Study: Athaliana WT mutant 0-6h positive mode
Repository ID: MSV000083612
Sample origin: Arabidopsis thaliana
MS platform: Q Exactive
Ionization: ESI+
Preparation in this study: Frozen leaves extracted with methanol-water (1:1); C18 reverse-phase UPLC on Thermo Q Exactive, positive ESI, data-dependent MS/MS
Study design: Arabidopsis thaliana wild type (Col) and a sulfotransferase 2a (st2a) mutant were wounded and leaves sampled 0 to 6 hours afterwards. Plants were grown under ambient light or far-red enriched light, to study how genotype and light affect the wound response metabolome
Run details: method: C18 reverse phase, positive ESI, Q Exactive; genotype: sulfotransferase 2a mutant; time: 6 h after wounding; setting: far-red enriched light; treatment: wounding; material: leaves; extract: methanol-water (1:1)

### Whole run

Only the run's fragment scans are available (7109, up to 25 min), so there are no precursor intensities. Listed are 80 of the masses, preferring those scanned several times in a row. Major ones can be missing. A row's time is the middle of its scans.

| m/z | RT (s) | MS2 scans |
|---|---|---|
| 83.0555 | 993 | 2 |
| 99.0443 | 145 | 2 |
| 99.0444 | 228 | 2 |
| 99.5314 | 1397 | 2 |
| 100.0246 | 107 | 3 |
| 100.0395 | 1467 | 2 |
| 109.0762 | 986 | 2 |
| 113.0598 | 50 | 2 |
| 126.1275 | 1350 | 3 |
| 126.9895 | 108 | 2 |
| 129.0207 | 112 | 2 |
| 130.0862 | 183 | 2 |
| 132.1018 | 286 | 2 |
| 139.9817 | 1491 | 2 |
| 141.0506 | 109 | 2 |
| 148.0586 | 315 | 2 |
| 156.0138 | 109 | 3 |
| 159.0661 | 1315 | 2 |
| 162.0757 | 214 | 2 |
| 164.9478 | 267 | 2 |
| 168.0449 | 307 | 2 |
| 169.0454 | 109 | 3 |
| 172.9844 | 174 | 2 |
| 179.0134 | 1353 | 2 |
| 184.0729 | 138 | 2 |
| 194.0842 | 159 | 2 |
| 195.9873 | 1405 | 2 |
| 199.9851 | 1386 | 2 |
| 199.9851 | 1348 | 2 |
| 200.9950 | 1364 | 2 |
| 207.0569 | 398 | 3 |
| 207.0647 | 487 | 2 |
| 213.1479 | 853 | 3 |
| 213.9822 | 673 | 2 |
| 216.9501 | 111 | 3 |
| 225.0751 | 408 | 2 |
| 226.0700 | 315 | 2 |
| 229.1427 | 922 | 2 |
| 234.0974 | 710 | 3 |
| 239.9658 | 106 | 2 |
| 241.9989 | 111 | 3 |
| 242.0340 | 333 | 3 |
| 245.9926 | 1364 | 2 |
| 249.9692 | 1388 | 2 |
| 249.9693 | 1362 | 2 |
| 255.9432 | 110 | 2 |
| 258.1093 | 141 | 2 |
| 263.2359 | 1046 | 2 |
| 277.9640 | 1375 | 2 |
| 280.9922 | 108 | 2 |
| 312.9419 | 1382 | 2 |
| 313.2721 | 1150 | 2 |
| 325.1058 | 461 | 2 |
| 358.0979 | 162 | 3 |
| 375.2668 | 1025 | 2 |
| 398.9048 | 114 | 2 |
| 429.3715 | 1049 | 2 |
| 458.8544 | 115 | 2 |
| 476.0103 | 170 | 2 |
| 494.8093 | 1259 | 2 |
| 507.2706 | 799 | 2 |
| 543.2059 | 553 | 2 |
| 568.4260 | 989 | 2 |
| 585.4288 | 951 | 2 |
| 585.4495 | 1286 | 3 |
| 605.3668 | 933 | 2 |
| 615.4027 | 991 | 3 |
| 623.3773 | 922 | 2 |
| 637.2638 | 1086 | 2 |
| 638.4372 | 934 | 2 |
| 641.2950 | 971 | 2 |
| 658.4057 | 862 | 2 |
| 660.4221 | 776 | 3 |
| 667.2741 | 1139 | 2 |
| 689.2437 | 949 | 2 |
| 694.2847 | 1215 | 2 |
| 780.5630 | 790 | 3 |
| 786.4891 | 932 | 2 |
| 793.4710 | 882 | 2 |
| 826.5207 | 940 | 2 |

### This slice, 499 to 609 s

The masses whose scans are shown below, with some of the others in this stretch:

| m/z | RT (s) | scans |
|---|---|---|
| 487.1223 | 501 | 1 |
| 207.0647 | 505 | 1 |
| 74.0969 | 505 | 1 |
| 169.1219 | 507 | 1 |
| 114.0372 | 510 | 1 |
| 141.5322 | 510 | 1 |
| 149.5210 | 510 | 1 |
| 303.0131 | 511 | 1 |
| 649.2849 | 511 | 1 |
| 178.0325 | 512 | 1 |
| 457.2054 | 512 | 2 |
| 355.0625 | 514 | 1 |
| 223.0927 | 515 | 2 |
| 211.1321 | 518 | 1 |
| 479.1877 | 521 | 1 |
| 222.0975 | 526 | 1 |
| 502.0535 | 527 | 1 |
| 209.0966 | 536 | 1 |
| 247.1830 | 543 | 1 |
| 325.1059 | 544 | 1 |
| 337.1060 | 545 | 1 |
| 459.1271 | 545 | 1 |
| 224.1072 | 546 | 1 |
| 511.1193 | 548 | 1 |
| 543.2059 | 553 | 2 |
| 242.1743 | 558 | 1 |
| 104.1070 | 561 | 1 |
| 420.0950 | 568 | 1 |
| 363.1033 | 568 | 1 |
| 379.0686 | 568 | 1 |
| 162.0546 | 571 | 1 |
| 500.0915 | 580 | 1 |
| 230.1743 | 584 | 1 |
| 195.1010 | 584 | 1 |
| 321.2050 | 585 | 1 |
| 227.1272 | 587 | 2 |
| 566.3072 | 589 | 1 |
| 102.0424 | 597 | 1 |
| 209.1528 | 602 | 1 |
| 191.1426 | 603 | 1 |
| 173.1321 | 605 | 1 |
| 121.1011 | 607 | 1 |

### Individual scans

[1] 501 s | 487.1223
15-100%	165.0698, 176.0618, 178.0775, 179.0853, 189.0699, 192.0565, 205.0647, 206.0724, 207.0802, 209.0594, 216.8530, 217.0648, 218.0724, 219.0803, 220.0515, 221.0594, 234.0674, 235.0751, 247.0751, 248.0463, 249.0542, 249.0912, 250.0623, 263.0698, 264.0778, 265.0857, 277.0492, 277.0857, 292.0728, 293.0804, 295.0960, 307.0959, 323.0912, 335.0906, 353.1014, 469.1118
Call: Ion C24H23O11+, likely [M+H]+ of C24H22O11; structure open. Confidence 0.82.
Peaks:
323.0912 C19H15O5+
292.0728 C18H12O4+•
277.0857 C18H13O3+
277.0492 C17H9O4+
265.0857 C17H13O3+
264.0778 C17H12O3+•
250.0623 C16H10O3+•
249.0912 C17H13O2+
247.0751 C17H11O2+
235.0751 C16H11O2+
234.0674 C16H10O2+•
221.0594 C15H9O2+
220.0515 C15H8O2+•
219.0803 C16H11O+
218.0724 C16H10O+•
217.0648 C16H9O+
209.0594 C14H9O2+
207.0802 C15H11O+
206.0724 C15H10O+•
205.0647 C15H9O+
192.0565 C14H8O+•
189.0699 C15H9+
179.0853 C14H11+
178.0775 C14H10+•
176.0618 C14H8+•
165.0698 C13H9+

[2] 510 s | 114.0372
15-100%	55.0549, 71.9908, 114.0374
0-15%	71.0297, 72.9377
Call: Ion formula C5H8NS+; adduct and structure open. Possibly formed in the source. Confidence 1.00.
Peaks:
114.0374 C5H8NS+ precursor
71.9908 C2H2NS+
55.0549 C4H7+

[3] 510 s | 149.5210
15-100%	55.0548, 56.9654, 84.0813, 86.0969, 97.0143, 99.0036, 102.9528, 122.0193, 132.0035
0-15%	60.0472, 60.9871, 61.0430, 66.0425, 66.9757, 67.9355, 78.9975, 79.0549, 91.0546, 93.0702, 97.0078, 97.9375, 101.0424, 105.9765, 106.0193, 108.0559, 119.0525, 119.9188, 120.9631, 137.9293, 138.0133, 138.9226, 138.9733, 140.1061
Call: Formula: undetermined. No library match.

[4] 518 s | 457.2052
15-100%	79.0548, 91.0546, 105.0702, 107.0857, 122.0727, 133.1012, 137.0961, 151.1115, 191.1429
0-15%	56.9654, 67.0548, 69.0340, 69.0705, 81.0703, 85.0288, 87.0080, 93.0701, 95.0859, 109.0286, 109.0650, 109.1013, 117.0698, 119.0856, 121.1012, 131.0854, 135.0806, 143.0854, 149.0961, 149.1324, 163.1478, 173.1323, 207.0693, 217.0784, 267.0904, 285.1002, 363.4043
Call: Ion C22H33O10+, likely [M+H]+ of C22H32O10; structure open. Confidence 0.95.
Peaks:
191.1429 C13H19O+
173.1323 C13H17+
163.1478 C12H19+
151.1115 C10H15O+
149.1324 C11H17+
149.0961 C10H13O+
143.0854 C11H11+
137.0961 C9H13O+
135.0806 C9H11O+
133.1012 C10H13+
131.0854 C10H11+
122.0727 C8H10O+•
121.1012 C9H13+
119.0856 C9H11+
117.0698 C9H9+
109.1013 C8H13+
109.0650 C7H9O+
109.0286 C6H5O2+
107.0857 C8H11+
105.0702 C8H9+
95.0859 C7H11+
93.0701 C7H9+
91.0546 C7H7+
87.0080 C3H3O3+
85.0288 C4H5O2+
81.0703 C6H9+
79.0548 C6H7+
69.0705 C5H9+
69.0340 C4H5O+
67.0548 C5H7+
Candidates for C22H32O10 [M+H]+, with the chance of each:
0.21 CC1=CC(=O)CC(C)(C)C1C=CC(C)OC1OC(COC(=O)CC(=O)O)C(O)C(O)C1O (in silico)
0.79 none of these

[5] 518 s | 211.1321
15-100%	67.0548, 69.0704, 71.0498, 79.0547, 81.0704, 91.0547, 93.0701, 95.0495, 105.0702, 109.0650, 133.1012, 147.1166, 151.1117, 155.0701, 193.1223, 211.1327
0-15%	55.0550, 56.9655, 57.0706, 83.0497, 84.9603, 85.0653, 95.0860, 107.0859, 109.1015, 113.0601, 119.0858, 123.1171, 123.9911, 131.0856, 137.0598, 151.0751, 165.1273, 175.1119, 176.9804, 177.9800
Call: Level 2: Jasmonic acid | C12H18O3 | [M+H]+ | C(=CCC1C(=O)CCC1CC(=O)O)CC No standard was run, so an isomer is possible.
Peaks:
211.1327 C12H19O3+ precursor
193.1223 C12H17O2+
175.1119 C12H15O+
165.1273 C11H17O+
155.0701 C8H11O3+ (piece *CC1C(=O)CCC1CC(=O)O)
151.1117 C10H15O+ (piece *C1CCC(=O)C1CC=CCC)
151.0751 C9H11O2+
147.1166 C11H15+
137.0598 C8H9O2+
133.1012 C10H13+
131.0856 C10H11+
123.1171 C9H15+
119.0858 C9H11+
113.0601 C6H9O2+
109.1015 C8H13+
109.0650 C7H9O+
107.0859 C8H11+
105.0702 C8H9+
95.0860 C7H11+
95.0495 C6H7O+
93.0701 C7H9+
91.0547 C7H7+
85.0653 C5H9O+
83.0497 C5H7O+
81.0704 C6H9+
79.0547 C6H7+
71.0498 C4H7O+
69.0704 C5H9+ (piece *CC=CCC)
67.0548 C5H7+
57.0706 C4H9+ (piece *C=CCC)
55.0550 C4H7+ (piece *C=CCC)

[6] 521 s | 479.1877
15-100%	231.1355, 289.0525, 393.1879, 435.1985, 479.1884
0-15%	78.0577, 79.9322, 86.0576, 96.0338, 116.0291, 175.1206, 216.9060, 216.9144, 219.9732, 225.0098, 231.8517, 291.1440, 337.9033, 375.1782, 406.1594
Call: Ion C22H32NaO10+, likely [M+Na]+ of C22H32O10; structure open. Confidence 0.91.
Peaks:
479.1884 C22H32NaO10+ precursor
435.1985 C21H32NaO8+
393.1879 C19H30NaO7+
375.1782 C19H28NaO6+
291.1440 C13H23O7+
231.1355 C13H20NaO2+
Candidates for C22H32O10 [M+Na]+, with the chance of each:
0.16 CC1=CC(=O)CC(C)(C)C1C=CC(C)OC1OC(COC(=O)CC(=O)O)C(O)C(O)C1O (in silico)
0.84 none of these

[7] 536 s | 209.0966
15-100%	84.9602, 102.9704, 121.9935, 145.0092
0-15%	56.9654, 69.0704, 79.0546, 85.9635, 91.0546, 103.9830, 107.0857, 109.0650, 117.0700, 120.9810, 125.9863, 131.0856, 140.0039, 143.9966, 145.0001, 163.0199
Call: Low-mass fragments fit 91.0546 C7H7+, 69.0704 C5H9+. Formula: undetermined. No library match.

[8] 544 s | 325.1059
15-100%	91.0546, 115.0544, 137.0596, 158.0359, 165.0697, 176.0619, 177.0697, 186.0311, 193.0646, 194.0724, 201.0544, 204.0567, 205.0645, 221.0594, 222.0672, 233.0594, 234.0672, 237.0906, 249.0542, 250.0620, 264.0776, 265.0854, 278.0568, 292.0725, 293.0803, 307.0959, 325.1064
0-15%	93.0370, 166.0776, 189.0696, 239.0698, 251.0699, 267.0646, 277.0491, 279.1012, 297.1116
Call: Ion formula C19H17O5+; adduct and structure open. Confidence 1.00.
Peaks:
325.1064 C19H17O5+ precursor
279.1012 C18H15O3+
277.0491 C17H9O4+
251.0699 C16H11O3+
233.0594 C16H9O2+
222.0672 C15H10O2+•
221.0594 C15H9O2+
205.0645 C15H9O+
204.0567 C15H8O+•
201.0544 C12H9O3+
194.0724 C14H10O+•
193.0646 C14H9O+
189.0696 C15H9+
186.0311 C11H6O3+•
177.0697 C14H9+
176.0619 C14H8+•
166.0776 C13H10+•
165.0697 C13H9+
158.0359 C10H6O2+•
137.0596 C8H9O2+
115.0544 C9H7+
91.0546 C7H7+

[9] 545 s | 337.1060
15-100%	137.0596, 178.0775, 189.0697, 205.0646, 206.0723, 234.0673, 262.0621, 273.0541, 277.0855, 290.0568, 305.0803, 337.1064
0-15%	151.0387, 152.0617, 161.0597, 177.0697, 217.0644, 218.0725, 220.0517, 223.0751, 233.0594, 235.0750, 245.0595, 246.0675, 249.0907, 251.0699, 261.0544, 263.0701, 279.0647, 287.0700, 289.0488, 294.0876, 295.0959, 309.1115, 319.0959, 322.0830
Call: Ion formula C20H17O5+; adduct and structure open. Confidence 1.00.
Peaks:
337.1064 C20H17O5+ precursor
287.0700 C19H11O3+
263.0701 C17H11O3+
262.0621 C17H10O3+•
261.0544 C17H9O3+
251.0699 C16H11O3+
249.0907 C17H13O2+
245.0595 C17H9O2+
234.0673 C16H10O2+•
223.0751 C15H11O2+
206.0723 C15H10O+•
205.0646 C15H9O+
189.0697 C15H9+
178.0775 C14H10+•
177.0697 C14H9+
161.0597 C10H9O2+
151.0387 C8H7O3+
137.0596 C8H9O2+

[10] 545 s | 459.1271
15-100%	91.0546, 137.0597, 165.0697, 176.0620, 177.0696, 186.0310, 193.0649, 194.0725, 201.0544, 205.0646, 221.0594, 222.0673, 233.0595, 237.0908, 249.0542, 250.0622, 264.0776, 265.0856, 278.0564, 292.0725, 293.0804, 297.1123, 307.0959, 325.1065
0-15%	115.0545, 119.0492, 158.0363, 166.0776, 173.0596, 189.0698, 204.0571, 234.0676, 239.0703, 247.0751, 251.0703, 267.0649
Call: Ion C23H23O10+, likely [M+H]+ of C23H22O10; structure open. Confidence 0.99.
Peaks:
297.1123 C18H17O4+
293.0804 C18H13O4+
267.0649 C16H11O4+
265.0856 C17H13O3+
251.0703 C16H11O3+
250.0622 C16H10O3+•
247.0751 C17H11O2+
239.0703 C15H11O3+
237.0908 C16H13O2+
234.0676 C16H10O2+•
233.0595 C16H9O2+
222.0673 C15H10O2+•
221.0594 C15H9O2+
205.0646 C15H9O+
201.0544 C12H9O3+
194.0725 C14H10O+•
193.0649 C14H9O+
189.0698 C15H9+
186.0310 C11H6O3+•
177.0696 C14H9+
176.0620 C14H8+•
173.0596 C11H9O2+
166.0776 C13H10+•
165.0697 C13H9+
158.0363 C10H6O2+•
137.0597 C8H9O2+
119.0492 C8H7O+
115.0545 C9H7+
91.0546 C7H7+

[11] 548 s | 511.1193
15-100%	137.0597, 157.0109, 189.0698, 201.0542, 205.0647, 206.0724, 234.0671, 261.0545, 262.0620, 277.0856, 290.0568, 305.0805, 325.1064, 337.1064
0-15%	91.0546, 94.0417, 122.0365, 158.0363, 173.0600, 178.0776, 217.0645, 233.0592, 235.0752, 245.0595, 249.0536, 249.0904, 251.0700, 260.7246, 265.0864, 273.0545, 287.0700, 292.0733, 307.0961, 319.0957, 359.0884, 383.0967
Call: Ion C24H24NaO11+, likely [M+Na]+ of C24H24O11; structure open. Confidence 0.97.
Peaks:
337.1064 C18H18NaO5+
325.1064 C17H18NaO5+
319.0957 C18H16NaO4+
292.0733 C18H12O4+•
290.0568 C16H11NaO4+•
287.0700 C19H11O3+
277.0856 C18H13O3+
265.0864 C17H13O3+
261.0545 C17H9O3+
251.0700 C16H11O3+
249.0536 C14H10NaO3+
245.0595 C17H9O2+
235.0752 C16H11O2+
217.0645 C16H9O+
206.0724 C15H10O+•
205.0647 C15H9O+
189.0698 C15H9+
178.0776 C14H10+•
173.0600 C11H9O2+
157.0109 C4H6NaO5+
137.0597 C8H9O2+
122.0365 C7H6O2+•
91.0546 C7H7+
Candidates for C24H24O11 [M+Na]+, with the chance of each:
0.56 COc1cc(C2Oc3c(OC)cc(C=CC(=O)OC(CC(=O)O)C(=O)O)cc3C2CO)ccc1O
0.44 none of these

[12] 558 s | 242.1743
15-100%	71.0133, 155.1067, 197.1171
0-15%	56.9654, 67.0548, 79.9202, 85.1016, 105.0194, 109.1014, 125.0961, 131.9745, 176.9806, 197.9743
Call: Best ion formula, uncertain: C13H24NO3+. Confidence 0.88.
Peaks:
197.1171 C11H17O3+
155.1067 C9H15O2+
125.0961 C8H13O+
109.1014 C8H13+
85.1016 C6H13+
71.0133 C3H3O2+
67.0548 C5H7+

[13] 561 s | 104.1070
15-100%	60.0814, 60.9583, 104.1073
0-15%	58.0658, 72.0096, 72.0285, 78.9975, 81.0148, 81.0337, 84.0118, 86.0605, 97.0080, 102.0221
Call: Precursor loses C2H6O to 58.0658. Low-mass fragments fit 60.0814 C3H10N+, 58.0658 C3H8N+. Formula: undetermined. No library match.

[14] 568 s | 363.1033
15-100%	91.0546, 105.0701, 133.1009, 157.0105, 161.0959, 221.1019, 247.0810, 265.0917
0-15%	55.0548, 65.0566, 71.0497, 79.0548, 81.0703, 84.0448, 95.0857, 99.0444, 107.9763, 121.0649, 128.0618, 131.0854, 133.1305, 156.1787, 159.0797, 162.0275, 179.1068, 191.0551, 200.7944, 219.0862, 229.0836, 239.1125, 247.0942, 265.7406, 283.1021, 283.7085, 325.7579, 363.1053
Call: Low-mass fragments fit 133.1009 C10H13+, 131.0854 C10H11+, 121.0649 C8H9O+, 105.0701 C8H9+, 99.0444 C5H7O2+, 95.0857 C7H11+, 91.0546 C7H7+, 84.0448 C4H6NO+, 81.0703 C6H9+, 79.0548 C6H7+, 71.0497 C4H7O+, 55.0548 C4H7+. Commonly read as 91.0546 (benzyl or tropylium), though other structures fit. Tentative formulas, best first: C16H20NaO8+, score 0.18. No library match.

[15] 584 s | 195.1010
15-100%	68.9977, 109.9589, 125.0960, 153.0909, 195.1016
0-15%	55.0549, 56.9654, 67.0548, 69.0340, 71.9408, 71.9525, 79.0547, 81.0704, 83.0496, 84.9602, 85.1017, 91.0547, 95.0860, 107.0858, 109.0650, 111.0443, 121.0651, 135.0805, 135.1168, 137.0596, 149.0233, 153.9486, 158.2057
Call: Ion formula C11H15O3+; adduct and structure open. Confidence 1.00.
Peaks:
195.1016 C11H15O3+ precursor
153.0909 C9H13O2+
137.0596 C8H9O2+
135.0805 C9H11O+
125.0960 C8H13O+
111.0443 C6H7O2+
107.0858 C8H11+
91.0547 C7H7+
83.0496 C5H7O+
81.0704 C6H9+
79.0547 C6H7+
69.0340 C4H5O+
68.9977 C3HO2+
55.0549 C4H7+

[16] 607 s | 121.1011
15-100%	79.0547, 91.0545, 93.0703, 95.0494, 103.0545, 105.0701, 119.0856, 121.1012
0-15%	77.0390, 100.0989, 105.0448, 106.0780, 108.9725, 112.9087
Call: Ion formula C9H13+; adduct and structure open. Confidence 1.00. Class: Benzene and substituted derivatives.
Peaks:
121.1012 C9H13+ precursor
105.0701 C8H9+
93.0703 C7H9+
91.0545 C7H7+
79.0547 C6H7+
77.0390 C6H5+

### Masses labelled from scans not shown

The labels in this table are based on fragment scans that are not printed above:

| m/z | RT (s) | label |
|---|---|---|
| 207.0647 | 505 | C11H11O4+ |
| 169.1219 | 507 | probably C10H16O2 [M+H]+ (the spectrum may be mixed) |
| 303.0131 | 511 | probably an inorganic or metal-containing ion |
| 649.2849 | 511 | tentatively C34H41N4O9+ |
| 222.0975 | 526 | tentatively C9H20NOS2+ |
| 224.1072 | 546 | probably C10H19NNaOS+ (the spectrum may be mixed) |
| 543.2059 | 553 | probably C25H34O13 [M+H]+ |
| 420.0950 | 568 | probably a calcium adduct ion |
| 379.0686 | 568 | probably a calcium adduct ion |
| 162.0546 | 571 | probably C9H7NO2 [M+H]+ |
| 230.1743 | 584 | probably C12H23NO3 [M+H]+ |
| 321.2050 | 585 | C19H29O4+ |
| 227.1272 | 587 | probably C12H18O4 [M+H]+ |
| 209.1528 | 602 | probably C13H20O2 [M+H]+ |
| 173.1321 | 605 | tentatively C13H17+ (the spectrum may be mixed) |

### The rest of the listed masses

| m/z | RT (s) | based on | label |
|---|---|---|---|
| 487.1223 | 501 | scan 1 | probably C24H22O11 [M+H]+ |
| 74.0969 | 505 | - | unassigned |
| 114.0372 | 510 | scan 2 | C5H8NS+ |
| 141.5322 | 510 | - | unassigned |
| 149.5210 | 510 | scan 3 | unassigned |
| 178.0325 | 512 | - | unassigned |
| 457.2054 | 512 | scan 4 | probably C22H32O10 [M+H]+ |
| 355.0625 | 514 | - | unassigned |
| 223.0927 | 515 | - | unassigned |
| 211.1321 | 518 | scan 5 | putatively Jasmonic acid, C12H18O3 [M+H]+ |
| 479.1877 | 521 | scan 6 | probably C22H32O10 [M+Na]+ |
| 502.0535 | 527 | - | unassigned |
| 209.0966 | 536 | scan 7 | unassigned |
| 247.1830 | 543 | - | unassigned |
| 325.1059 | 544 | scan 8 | C19H17O5+ |
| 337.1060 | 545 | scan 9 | C20H17O5+ |
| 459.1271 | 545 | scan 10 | probably C23H22O10 [M+H]+ |
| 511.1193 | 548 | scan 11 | probably C24H24O11 [M+Na]+ |
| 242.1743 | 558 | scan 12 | tentatively C13H24NO3+ |
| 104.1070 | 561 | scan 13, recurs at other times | unassigned (perhaps background, or a peak's tail) |
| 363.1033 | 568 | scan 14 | unassigned |
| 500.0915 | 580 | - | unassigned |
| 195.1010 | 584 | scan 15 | C11H15O3+ |
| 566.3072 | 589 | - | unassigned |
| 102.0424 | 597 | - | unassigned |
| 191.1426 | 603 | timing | probably [M+H-H2O]+ of the molecule that gives 209.1528 (C13H20O2) |
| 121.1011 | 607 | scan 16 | C9H13+ |

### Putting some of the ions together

- At 602 s, 2 masses probably come from one molecule, C13H20O2: 209.1528 [M+H]+ and 191.1426 [M+H-H2O]+.